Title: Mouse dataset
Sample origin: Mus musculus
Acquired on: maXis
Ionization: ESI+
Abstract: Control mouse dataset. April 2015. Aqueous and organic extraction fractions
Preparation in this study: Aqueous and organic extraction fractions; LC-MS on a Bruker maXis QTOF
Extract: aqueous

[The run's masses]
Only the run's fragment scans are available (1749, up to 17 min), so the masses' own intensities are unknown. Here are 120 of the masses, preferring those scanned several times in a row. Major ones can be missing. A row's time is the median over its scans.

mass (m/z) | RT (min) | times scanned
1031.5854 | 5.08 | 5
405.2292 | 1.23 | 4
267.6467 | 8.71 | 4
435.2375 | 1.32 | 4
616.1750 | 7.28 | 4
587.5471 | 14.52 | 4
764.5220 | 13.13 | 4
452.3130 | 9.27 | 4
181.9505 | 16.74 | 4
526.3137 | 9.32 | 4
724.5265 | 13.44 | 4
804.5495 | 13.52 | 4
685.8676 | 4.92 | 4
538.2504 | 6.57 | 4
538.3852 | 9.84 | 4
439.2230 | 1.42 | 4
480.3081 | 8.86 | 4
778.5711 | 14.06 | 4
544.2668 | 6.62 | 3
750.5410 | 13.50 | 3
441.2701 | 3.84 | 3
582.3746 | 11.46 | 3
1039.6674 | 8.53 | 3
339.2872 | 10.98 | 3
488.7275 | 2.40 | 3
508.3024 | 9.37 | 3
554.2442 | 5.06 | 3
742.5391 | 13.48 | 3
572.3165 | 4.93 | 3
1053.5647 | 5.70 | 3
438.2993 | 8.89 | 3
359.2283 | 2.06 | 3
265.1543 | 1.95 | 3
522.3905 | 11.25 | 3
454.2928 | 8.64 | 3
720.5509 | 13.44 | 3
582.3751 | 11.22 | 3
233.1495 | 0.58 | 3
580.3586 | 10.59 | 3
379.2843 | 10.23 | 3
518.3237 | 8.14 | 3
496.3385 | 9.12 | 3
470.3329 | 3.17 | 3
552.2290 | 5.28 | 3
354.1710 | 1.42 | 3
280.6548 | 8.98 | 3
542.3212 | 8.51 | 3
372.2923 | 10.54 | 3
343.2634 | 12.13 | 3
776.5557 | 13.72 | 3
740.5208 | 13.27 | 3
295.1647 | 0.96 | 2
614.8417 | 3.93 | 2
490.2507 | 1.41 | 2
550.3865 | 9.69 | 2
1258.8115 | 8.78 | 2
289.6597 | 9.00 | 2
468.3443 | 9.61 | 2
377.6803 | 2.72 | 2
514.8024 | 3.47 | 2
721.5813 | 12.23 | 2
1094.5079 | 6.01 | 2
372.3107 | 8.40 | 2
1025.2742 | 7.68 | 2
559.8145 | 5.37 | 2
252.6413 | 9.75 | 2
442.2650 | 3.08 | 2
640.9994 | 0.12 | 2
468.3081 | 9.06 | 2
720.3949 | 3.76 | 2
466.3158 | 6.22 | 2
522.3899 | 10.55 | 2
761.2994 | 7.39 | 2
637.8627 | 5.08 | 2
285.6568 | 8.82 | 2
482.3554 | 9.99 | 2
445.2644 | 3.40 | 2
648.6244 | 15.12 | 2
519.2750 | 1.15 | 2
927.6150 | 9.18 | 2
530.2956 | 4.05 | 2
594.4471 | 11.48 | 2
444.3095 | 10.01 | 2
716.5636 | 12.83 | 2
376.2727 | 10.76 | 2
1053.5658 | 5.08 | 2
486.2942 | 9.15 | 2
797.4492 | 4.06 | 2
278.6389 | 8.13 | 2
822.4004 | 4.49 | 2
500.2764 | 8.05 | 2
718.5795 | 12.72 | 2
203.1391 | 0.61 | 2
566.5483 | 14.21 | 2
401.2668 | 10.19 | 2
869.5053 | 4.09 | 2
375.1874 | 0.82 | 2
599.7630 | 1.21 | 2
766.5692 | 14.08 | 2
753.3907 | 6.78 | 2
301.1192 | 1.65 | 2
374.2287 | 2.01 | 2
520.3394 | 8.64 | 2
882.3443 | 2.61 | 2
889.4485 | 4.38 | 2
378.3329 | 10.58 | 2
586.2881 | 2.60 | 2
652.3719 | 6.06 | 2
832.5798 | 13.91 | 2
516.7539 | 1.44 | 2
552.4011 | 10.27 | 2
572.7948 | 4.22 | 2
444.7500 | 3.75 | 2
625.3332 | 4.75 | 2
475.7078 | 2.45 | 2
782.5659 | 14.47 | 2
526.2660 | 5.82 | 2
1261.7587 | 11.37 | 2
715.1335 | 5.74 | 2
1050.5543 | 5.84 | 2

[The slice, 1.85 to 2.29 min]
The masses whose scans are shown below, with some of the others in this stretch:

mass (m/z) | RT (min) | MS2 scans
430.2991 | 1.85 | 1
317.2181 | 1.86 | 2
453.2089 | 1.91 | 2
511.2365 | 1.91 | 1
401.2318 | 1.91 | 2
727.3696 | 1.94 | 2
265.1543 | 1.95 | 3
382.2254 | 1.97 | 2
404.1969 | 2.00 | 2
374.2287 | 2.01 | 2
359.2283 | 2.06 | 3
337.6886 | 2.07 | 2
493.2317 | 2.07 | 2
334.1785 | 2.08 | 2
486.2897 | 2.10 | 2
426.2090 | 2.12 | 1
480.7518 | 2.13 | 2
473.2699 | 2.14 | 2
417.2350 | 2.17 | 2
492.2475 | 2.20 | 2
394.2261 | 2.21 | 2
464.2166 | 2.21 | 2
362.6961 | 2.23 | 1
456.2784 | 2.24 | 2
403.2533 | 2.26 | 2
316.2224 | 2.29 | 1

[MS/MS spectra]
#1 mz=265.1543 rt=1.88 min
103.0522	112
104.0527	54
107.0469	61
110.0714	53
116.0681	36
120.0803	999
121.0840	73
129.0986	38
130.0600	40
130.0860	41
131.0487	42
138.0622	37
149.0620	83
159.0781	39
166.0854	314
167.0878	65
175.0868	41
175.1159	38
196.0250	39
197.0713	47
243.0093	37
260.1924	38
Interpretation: Likely formula C14H20N2O3 ([M+H]+, ion C14H21N2O3+). (p = 0.96). Class: Carboxylic acids and derivatives.
Chance of each structure for C14H20N2O3 [M+H]+: 2-(5-aminopentanoylamino)-3-phenylpropanoic acid, NCCCCC(=O)NC(Cc1ccccc1)C(=O)O: 0.34; 2-(butan-2-ylcarbamoylamino)-3-phenylpropanoic acid, CCC(C)NC(=O)NC(Cc1ccccc1)C(=O)O: 0.05; 2-(4-aminopentanoylamino)-3-phenylpropanoic acid, CC(N)CCC(=O)NC(Cc1ccccc1)C(=O)O: 0.04; not listed: 0.57
Peaks: m/z 175.0868 C10H11N2O+ loss of C4H10O2; m/z 166.0854 C9H12NO2+ loss of C5H9NO; m/z 131.0487 C9H7O+ loss of C5H14N2O2; m/z 130.0860 C6H12NO2+ loss of C8H9NO

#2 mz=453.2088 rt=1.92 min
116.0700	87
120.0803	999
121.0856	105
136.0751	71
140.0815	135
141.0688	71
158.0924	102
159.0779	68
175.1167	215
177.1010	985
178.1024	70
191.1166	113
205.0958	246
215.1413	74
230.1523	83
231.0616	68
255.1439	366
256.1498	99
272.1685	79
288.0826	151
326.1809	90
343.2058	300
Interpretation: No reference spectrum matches. Formula: undetermined. By mass alone: 141.0688 C11H9+, 116.0700 C5H10NO2+.

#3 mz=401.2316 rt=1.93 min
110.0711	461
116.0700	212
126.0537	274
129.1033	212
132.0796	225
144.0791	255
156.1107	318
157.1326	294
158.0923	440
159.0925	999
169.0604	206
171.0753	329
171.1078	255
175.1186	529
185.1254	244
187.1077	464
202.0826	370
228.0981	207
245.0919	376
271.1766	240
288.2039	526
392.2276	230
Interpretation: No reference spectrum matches. Formula: undetermined. By mass alone: 116.0700 C5H10NO2+.

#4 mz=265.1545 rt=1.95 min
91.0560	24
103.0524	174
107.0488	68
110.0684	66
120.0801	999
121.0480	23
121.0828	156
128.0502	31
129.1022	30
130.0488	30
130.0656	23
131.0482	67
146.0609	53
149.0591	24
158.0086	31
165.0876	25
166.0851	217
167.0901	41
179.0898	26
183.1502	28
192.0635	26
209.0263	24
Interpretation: Likely formula C14H20N2O3 ([M+H]+, ion C14H21N2O3+). (p = 0.98). Class: Carboxylic acids and derivatives.
Chance of each structure for C14H20N2O3 [M+H]+: Phenamide, CC(C)(N)CC(=O)NC(Cc1ccccc1)C(=O)O: 0.06; 2-(butylcarbamoylamino)-3-phenylpropanoic acid, CCCCNC(=O)NC(Cc1ccccc1)C(=O)O: 0.05; not listed: 0.89
Peaks: m/z 166.0851 C9H12NO2+ loss of C5H9NO; m/z 131.0482 C9H7O+ loss of C5H14N2O2; m/z 107.0488 C7H7O+ loss of C7H14N2O2

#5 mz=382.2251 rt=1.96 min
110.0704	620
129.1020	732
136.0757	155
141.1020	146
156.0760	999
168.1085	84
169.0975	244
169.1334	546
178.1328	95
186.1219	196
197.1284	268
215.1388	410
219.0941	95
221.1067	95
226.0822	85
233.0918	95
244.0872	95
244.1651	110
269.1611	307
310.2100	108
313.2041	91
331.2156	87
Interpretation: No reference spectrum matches. Formula: undetermined. By mass alone: 156.0760 C6H10N3O2+, 136.0757 C8H10NO+, 110.0704 C5H8N3+.

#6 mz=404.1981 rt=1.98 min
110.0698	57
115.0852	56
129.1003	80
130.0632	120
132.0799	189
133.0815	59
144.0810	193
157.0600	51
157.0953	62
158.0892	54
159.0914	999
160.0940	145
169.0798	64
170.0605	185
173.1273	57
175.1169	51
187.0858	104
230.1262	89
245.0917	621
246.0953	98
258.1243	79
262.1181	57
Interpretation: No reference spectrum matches. Formula: undetermined. By mass alone: 159.0914 C10H11N2+, 157.0600 C6H9N2O3+, 144.0810 C10H10N+, 132.0799 C9H10N+.

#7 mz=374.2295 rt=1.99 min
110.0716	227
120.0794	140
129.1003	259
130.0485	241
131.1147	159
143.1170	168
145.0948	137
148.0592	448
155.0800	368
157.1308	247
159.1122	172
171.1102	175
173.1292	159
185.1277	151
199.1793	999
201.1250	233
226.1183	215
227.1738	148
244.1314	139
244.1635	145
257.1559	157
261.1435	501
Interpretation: Likely formula C17H31N3O6 ([M+H]+, ion C17H32N3O6+). A better scan would help confirm this. (p = 0.89).
Chance of each structure for C17H31N3O6 [M+H]+: Leu-Leu-Glu, CC(C)CC(N)C(=O)NC(CC(C)C)C(=O)NC(CCC(=O)O)C(=O)O: 0.08; Ile-Leu-Glu, CCC(C)C(N)C(=O)NC(CC(C)C)C(=O)NC(CCC(=O)O)C(=O)O: 0.05; Leu-Ile-Glu, CCC(C)C(NC(=O)C(N)CC(C)C)C(=O)NC(CCC(=O)O)C(=O)O: 0.03; Ile-Ile-Glu, CCC(C)C(N)C(=O)NC(C(=O)NC(CCC(=O)O)C(=O)O)C(C)CC: 0.03; not listed: 0.81
Peaks: m/z 261.1435 C11H21N2O5+ loss of C6H11NO; m/z 244.1635 C11H22N3O3+ loss of C6H10O3; m/z 244.1314 C15H18NO2+; m/z 227.1738 C12H23N2O2+ loss of C5H9NO4; m/z 226.1183 C10H16N3O3+ loss of C7H16O3; m/z 201.1250 C12H15N3+•; m/z 199.1793 C11H23N2O+ loss of C6H9NO5; m/z 185.1277 C9H17N2O2+ loss of C8H15NO4; m/z 173.1292 C8H17N2O2+; m/z 159.1122 C7H15N2O2+; m/z 148.0592 C5H10NO4+; m/z 143.1170 C7H15N2O+; m/z 110.0716 C5H8N3+

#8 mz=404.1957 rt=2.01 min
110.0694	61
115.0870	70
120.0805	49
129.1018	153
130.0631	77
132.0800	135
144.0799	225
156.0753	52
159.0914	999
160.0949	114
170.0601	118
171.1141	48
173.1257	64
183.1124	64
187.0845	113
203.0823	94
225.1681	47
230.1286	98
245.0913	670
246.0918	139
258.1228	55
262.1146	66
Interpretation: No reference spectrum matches. Formula: undetermined. By mass alone: 159.0914 C10H11N2+, 144.0799 C10H10N+, 132.0800 C9H10N+, 115.0870 C5H11N2O+.

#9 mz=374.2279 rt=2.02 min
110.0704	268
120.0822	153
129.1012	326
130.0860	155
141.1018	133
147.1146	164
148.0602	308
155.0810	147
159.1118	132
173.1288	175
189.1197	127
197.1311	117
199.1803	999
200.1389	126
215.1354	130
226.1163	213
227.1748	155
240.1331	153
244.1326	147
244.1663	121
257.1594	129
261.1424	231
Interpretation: Likely formula C17H31N3O6 ([M+H]+, ion C17H32N3O6+). (p = 0.97).
Chance of each structure for C17H31N3O6 [M+H]+: Leu-Leu-Glu, CC(C)CC(N)C(=O)NC(CC(C)C)C(=O)NC(CCC(=O)O)C(=O)O: 0.10; Ile-Leu-Glu, CCC(C)C(N)C(=O)NC(CC(C)C)C(=O)NC(CCC(=O)O)C(=O)O: 0.06; Leu-Ile-Glu, CCC(C)C(NC(=O)C(N)CC(C)C)C(=O)NC(CCC(=O)O)C(=O)O: 0.03; Ile-Ile-Glu, CCC(C)C(N)C(=O)NC(C(=O)NC(CCC(=O)O)C(=O)O)C(C)CC: 0.03; not listed: 0.78
Peaks: m/z 261.1424 C11H21N2O5+ loss of C6H11NO; m/z 244.1326 C15H18NO2+; m/z 240.1331 C11H18N3O3+ loss of C6H14O3; m/z 227.1748 C12H23N2O2+ loss of C5H9NO4; m/z 200.1389 C9H18N3O2+ loss of C8H14O4; m/z 199.1803 C11H23N2O+ loss of C6H9NO5; m/z 197.1311 C15H17+; m/z 173.1288 C8H17N2O2+; m/z 159.1118 C7H15N2O2+; m/z 155.0810 C7H11N2O2+; m/z 148.0602 C5H10NO4+; m/z 141.1018 C7H13N2O+; m/z 130.0860 C6H12NO2+; m/z 110.0704 C5H8N3+

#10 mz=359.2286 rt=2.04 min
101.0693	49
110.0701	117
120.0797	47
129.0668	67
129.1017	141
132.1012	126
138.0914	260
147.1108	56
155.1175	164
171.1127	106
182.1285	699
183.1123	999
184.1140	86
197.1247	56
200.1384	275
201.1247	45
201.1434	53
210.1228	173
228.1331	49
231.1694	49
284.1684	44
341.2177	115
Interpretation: [M+H]+ of C16H30N4O5; a weak lead is Gln-Val-Leu, CC(C)CC(NC(=O)C(NC(=O)C(N)CCC(N)=O)C(C)C)C(=O)O or something close to it. (p = 0.51).
Chance of each structure for C16H30N4O5 [M+H]+: Gln-Val-Leu, CC(C)CC(NC(=O)C(NC(=O)C(N)CCC(N)=O)C(C)C)C(=O)O: 0.37; Gln-Val-Ile, CCC(C)C(NC(=O)C(NC(=O)C(N)CCC(N)=O)C(C)C)C(=O)O: 0.11; not listed: 0.52
Peaks: m/z 341.2177 C16H29N4O4+ loss of H2O; m/z 231.1694 C11H23N2O3+ loss of C5H8N2O2; m/z 228.1331 C10H18N3O3+ loss of C6H13NO2; m/z 210.1228 C10H16N3O2+ loss of C6H15NO3; m/z 200.1384 C9H18N3O2+ loss of C7H13NO3; m/z 197.1247 C5H17N4O4+ loss of C11H14O; m/z 183.1123 C9H15N2O2+ loss of C7H16N2O3; m/z 182.1285 C9H16N3O+ loss of C7H15NO4; m/z 171.1127 C8H15N2O2+ loss of C8H16N2O3; m/z 155.1175 C8H15N2O+; m/z 138.0914 C8H12NO+; m/z 132.1012 C6H14NO2+; m/z 110.0701 C5H8N3+

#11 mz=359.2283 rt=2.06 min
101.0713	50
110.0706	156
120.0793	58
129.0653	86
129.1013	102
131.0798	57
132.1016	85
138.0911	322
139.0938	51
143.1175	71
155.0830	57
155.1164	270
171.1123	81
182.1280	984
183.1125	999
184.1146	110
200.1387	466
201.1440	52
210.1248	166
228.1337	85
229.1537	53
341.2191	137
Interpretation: [M+H]+ of C16H30N4O5; a weak lead is Gln-Val-Leu, CC(C)CC(NC(=O)C(NC(=O)C(N)CCC(N)=O)C(C)C)C(=O)O or something close to it. (p = 0.52).
Chance of each structure for C16H30N4O5 [M+H]+: Gln-Val-Leu, CC(C)CC(NC(=O)C(NC(=O)C(N)CCC(N)=O)C(C)C)C(=O)O: 0.37; Gln-Val-Ile, CCC(C)C(NC(=O)C(NC(=O)C(N)CCC(N)=O)C(C)C)C(=O)O: 0.11; not listed: 0.52
Peaks: m/z 341.2191 C16H29N4O4+ loss of H2O; m/z 229.1537 C11H21N2O3+ loss of C5H10N2O2; m/z 228.1337 C10H18N3O3+ loss of C6H13NO2; m/z 210.1248 C12H18O3+•; m/z 200.1387 C9H18N3O2+ loss of C7H13NO3; m/z 183.1125 C9H15N2O2+ loss of C7H16N2O3; m/z 182.1280 C9H16N3O+ loss of C7H15NO4; m/z 171.1123 C8H15N2O2+ loss of C8H16N2O3; m/z 143.1175 C7H15N2O+; m/z 138.0911 C8H12NO+; m/z 132.1016 C6H14NO2+; m/z 129.0653 C5H9N2O2+; m/z 110.0706 C5H8N3+; m/z 101.0713 C4H9N2O+

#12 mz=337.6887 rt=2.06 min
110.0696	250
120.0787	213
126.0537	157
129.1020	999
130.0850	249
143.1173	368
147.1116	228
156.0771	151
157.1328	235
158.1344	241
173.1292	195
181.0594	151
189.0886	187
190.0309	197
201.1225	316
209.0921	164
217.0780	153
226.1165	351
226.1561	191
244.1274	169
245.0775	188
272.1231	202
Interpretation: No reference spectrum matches. Formula: undetermined.

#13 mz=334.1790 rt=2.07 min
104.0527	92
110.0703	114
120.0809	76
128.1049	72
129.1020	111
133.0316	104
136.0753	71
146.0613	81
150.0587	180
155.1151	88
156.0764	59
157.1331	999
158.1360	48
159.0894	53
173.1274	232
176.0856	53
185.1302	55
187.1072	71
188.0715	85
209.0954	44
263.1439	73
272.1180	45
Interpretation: Likely formula C14H27N3O4S ([M+H]+, ion C14H28N3O4S+). (p = 0.95).
Chance of each structure for C14H27N3O4S [M+H]+: Ala-Ile-Met, CCC(C)C(NC(=O)C(C)N)C(=O)NC(CCSC)C(=O)O: 0.09; Ala-Leu-Met, CSCCC(NC(=O)C(CC(C)C)NC(=O)C(C)N)C(=O)O: 0.07; not listed: 0.84
Peaks: m/z 209.0954 C7H17N2O3S+ loss of C7H11NO; m/z 187.1072 C8H15N2O3+ loss of C6H13NOS; m/z 176.0856 C6H14N3OS+ loss of C8H14O3; m/z 173.1274 C8H17N2O2+ loss of C6H11NO2S; m/z 157.1331 C8H17N2O+ loss of C6H11NO3S; m/z 156.0764 C6H10N3O2+ loss of C8H18O2S; m/z 150.0587 C5H12NO2S+ loss of C9H16N2O2; m/z 136.0753 C8H10NO+; m/z 133.0316 C5H9O2S+; m/z 110.0703 C5H8N3+; m/z 104.0527 C4H10NS+

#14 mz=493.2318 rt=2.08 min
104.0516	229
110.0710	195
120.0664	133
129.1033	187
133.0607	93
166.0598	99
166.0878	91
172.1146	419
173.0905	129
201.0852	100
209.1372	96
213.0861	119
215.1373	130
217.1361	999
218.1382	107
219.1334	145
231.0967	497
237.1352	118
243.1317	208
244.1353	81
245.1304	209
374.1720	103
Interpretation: Likely formula C20H36N4O8S ([M+H]+, ion C20H37N4O8S+). (p = 0.92).
Peaks: m/z 231.0967 C9H15N2O5+; m/z 219.1334 C9H19N2O4+; m/z 217.1361 C10H21N2OS+; m/z 215.1373 C10H19N2O3+; m/z 213.0861 C9H13N2O4+; m/z 209.1372 C9H21O5+; m/z 172.1146 C9H18NS+; m/z 166.0598 C7H8N3O2+; m/z 133.0607 C4H9N2O3+; m/z 110.0710 C5H8N3+; m/z 104.0516 C4H10NS+

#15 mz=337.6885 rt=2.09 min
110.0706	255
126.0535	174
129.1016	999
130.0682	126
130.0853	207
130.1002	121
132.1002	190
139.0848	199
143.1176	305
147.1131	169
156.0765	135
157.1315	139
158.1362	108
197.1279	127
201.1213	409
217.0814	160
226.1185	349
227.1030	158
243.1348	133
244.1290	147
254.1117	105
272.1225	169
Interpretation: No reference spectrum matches. Formula: undetermined. By mass alone: 110.0706 C5H8N3+.

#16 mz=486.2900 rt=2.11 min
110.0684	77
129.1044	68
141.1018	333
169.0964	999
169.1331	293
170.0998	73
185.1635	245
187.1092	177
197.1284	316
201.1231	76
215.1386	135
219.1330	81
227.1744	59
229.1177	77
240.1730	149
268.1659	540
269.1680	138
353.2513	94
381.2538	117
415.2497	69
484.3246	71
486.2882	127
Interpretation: Likely formula C22H39N5O7 ([M+H]+, ion C22H40N5O7+). (p = 0.91). Class: Polypeptides.
Peaks: m/z 486.2882 C22H40N5O7+ (precursor); m/z 268.1659 C13H22N3O3+; m/z 240.1730 C17H22N+; m/z 229.1177 C10H17N2O4+; m/z 227.1744 C12H23N2O2+; m/z 219.1330 C9H19N2O4+; m/z 215.1386 C10H19N2O3+; m/z 201.1231 C9H17N2O3+; m/z 197.1284 C10H17N2O2+; m/z 187.1092 C11H13N3+•; m/z 185.1635 C10H21N2O+; m/z 169.1331 C9H17N2O+; m/z 169.0964 C8H13N2O2+; m/z 141.1018 C7H13N2O+

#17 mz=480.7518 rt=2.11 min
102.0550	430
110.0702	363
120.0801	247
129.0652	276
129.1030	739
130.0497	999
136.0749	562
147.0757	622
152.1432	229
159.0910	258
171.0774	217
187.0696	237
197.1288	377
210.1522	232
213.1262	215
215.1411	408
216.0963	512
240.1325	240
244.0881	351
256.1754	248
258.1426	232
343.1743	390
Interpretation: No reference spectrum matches. Formula: undetermined. By mass alone: 159.0910 C10H11N2+, 152.1432 C10H18N+, 147.0757 C5H11N2O3+, 130.0497 C5H8NO3+, 129.0652 C5H9N2O2+, 102.0550 C4H8NO2+.

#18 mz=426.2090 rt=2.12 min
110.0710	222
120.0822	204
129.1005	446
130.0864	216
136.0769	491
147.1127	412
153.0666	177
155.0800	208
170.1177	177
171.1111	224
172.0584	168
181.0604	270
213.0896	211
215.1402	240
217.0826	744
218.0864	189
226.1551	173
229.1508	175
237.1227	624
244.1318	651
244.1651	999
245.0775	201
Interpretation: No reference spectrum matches. Formula: undetermined. By mass alone: 170.1177 C9H16NO2+, 130.0864 C6H12NO2+.

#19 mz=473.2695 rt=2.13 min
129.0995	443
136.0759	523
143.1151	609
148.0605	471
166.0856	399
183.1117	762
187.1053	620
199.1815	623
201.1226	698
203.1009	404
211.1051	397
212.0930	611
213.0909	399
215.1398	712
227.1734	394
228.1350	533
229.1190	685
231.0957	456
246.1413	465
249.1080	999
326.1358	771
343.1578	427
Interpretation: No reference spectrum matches. Formula: undetermined. By mass alone: 136.0759 C8H10NO+.

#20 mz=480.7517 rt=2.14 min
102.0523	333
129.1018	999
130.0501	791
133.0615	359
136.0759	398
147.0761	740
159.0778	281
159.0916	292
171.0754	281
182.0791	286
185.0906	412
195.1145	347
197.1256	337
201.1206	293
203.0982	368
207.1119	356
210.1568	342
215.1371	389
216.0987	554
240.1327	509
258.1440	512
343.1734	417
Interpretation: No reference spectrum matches. Formula: undetermined. By mass alone: 171.0754 C7H11N2O3+, 147.0761 C5H11N2O3+, 136.0759 C8H10NO+, 130.0501 C5H8NO3+.

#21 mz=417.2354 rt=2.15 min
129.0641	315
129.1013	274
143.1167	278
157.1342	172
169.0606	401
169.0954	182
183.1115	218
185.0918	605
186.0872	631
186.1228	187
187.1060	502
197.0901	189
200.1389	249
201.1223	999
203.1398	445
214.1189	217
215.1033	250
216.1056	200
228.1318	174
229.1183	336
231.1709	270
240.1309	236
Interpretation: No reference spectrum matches. Formula: undetermined. By mass alone: 157.1342 C8H17N2O+.

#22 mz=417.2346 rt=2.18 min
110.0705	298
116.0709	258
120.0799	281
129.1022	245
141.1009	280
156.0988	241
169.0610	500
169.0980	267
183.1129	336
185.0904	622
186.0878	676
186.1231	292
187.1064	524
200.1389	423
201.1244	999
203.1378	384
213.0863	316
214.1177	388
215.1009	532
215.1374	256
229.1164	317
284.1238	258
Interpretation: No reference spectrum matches. Formula: undetermined. By mass alone: 116.0709 C5H10NO2+, 110.0705 C5H8N3+.

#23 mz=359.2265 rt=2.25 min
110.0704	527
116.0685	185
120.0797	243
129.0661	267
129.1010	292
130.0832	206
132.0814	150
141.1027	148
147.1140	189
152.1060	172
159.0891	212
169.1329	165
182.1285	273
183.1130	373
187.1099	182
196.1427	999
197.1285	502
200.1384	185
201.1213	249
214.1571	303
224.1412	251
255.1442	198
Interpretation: Likely formula C16H30N4O5 ([M+H]+, ion C16H31N4O5+). A better scan would help confirm this. (p = 0.77).
Chance of each structure for C16H30N4O5 [M+H]+: Gln-Val-Leu, CC(C)CC(NC(=O)C(NC(=O)C(N)CCC(N)=O)C(C)C)C(=O)O: 0.27; Gln-Val-Ile, CCC(C)C(NC(=O)C(NC(=O)C(N)CCC(N)=O)C(C)C)C(=O)O: 0.08; not listed: 0.65
Peaks: m/z 255.1442 C11H19N4O3+ loss of C5H12O2; m/z 224.1412 C13H20O3+•; m/z 200.1384 C9H18N3O2+ loss of C7H13NO3; m/z 197.1285 C10H17N2O2+ loss of C6H14N2O3; m/z 187.1099 C11H13N3+•; m/z 183.1130 C9H15N2O2+ loss of C7H16N2O3; m/z 182.1285 C9H16N3O+ loss of C7H15NO4; m/z 169.1329 C9H17N2O+ loss of C7H14N2O4; m/z 152.1060 C9H14NO+; m/z 141.1027 C7H13N2O+; m/z 132.0814 C9H10N+; m/z 129.0661 C5H9N2O2+; m/z 110.0704 C5H8N3+

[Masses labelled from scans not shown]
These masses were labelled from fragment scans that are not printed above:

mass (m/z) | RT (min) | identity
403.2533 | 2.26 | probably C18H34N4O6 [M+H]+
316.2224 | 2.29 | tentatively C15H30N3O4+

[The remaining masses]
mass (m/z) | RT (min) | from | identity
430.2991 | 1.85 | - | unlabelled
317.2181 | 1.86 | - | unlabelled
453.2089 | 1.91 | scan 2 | unlabelled
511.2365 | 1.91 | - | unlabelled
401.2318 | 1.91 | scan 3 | unlabelled
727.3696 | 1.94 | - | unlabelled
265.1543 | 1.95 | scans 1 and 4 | probably C14H20N2O3 [M+H]+
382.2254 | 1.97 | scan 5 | unlabelled
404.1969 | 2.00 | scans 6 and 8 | unlabelled
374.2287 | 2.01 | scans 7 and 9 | probably C17H31N3O6 [M+H]+
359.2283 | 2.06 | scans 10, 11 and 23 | tentatively Gln-Val-Leu or an isomer, C16H30N4O5 [M+H]+
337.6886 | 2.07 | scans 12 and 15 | unlabelled
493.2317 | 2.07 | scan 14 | probably C20H36N4O8S [M+H]+
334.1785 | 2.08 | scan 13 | probably C14H27N3O4S [M+H]+
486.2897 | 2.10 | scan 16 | probably C22H39N5O7 [M+H]+
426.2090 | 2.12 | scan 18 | unlabelled
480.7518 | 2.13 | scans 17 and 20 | unlabelled
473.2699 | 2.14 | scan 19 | unlabelled
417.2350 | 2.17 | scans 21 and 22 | unlabelled
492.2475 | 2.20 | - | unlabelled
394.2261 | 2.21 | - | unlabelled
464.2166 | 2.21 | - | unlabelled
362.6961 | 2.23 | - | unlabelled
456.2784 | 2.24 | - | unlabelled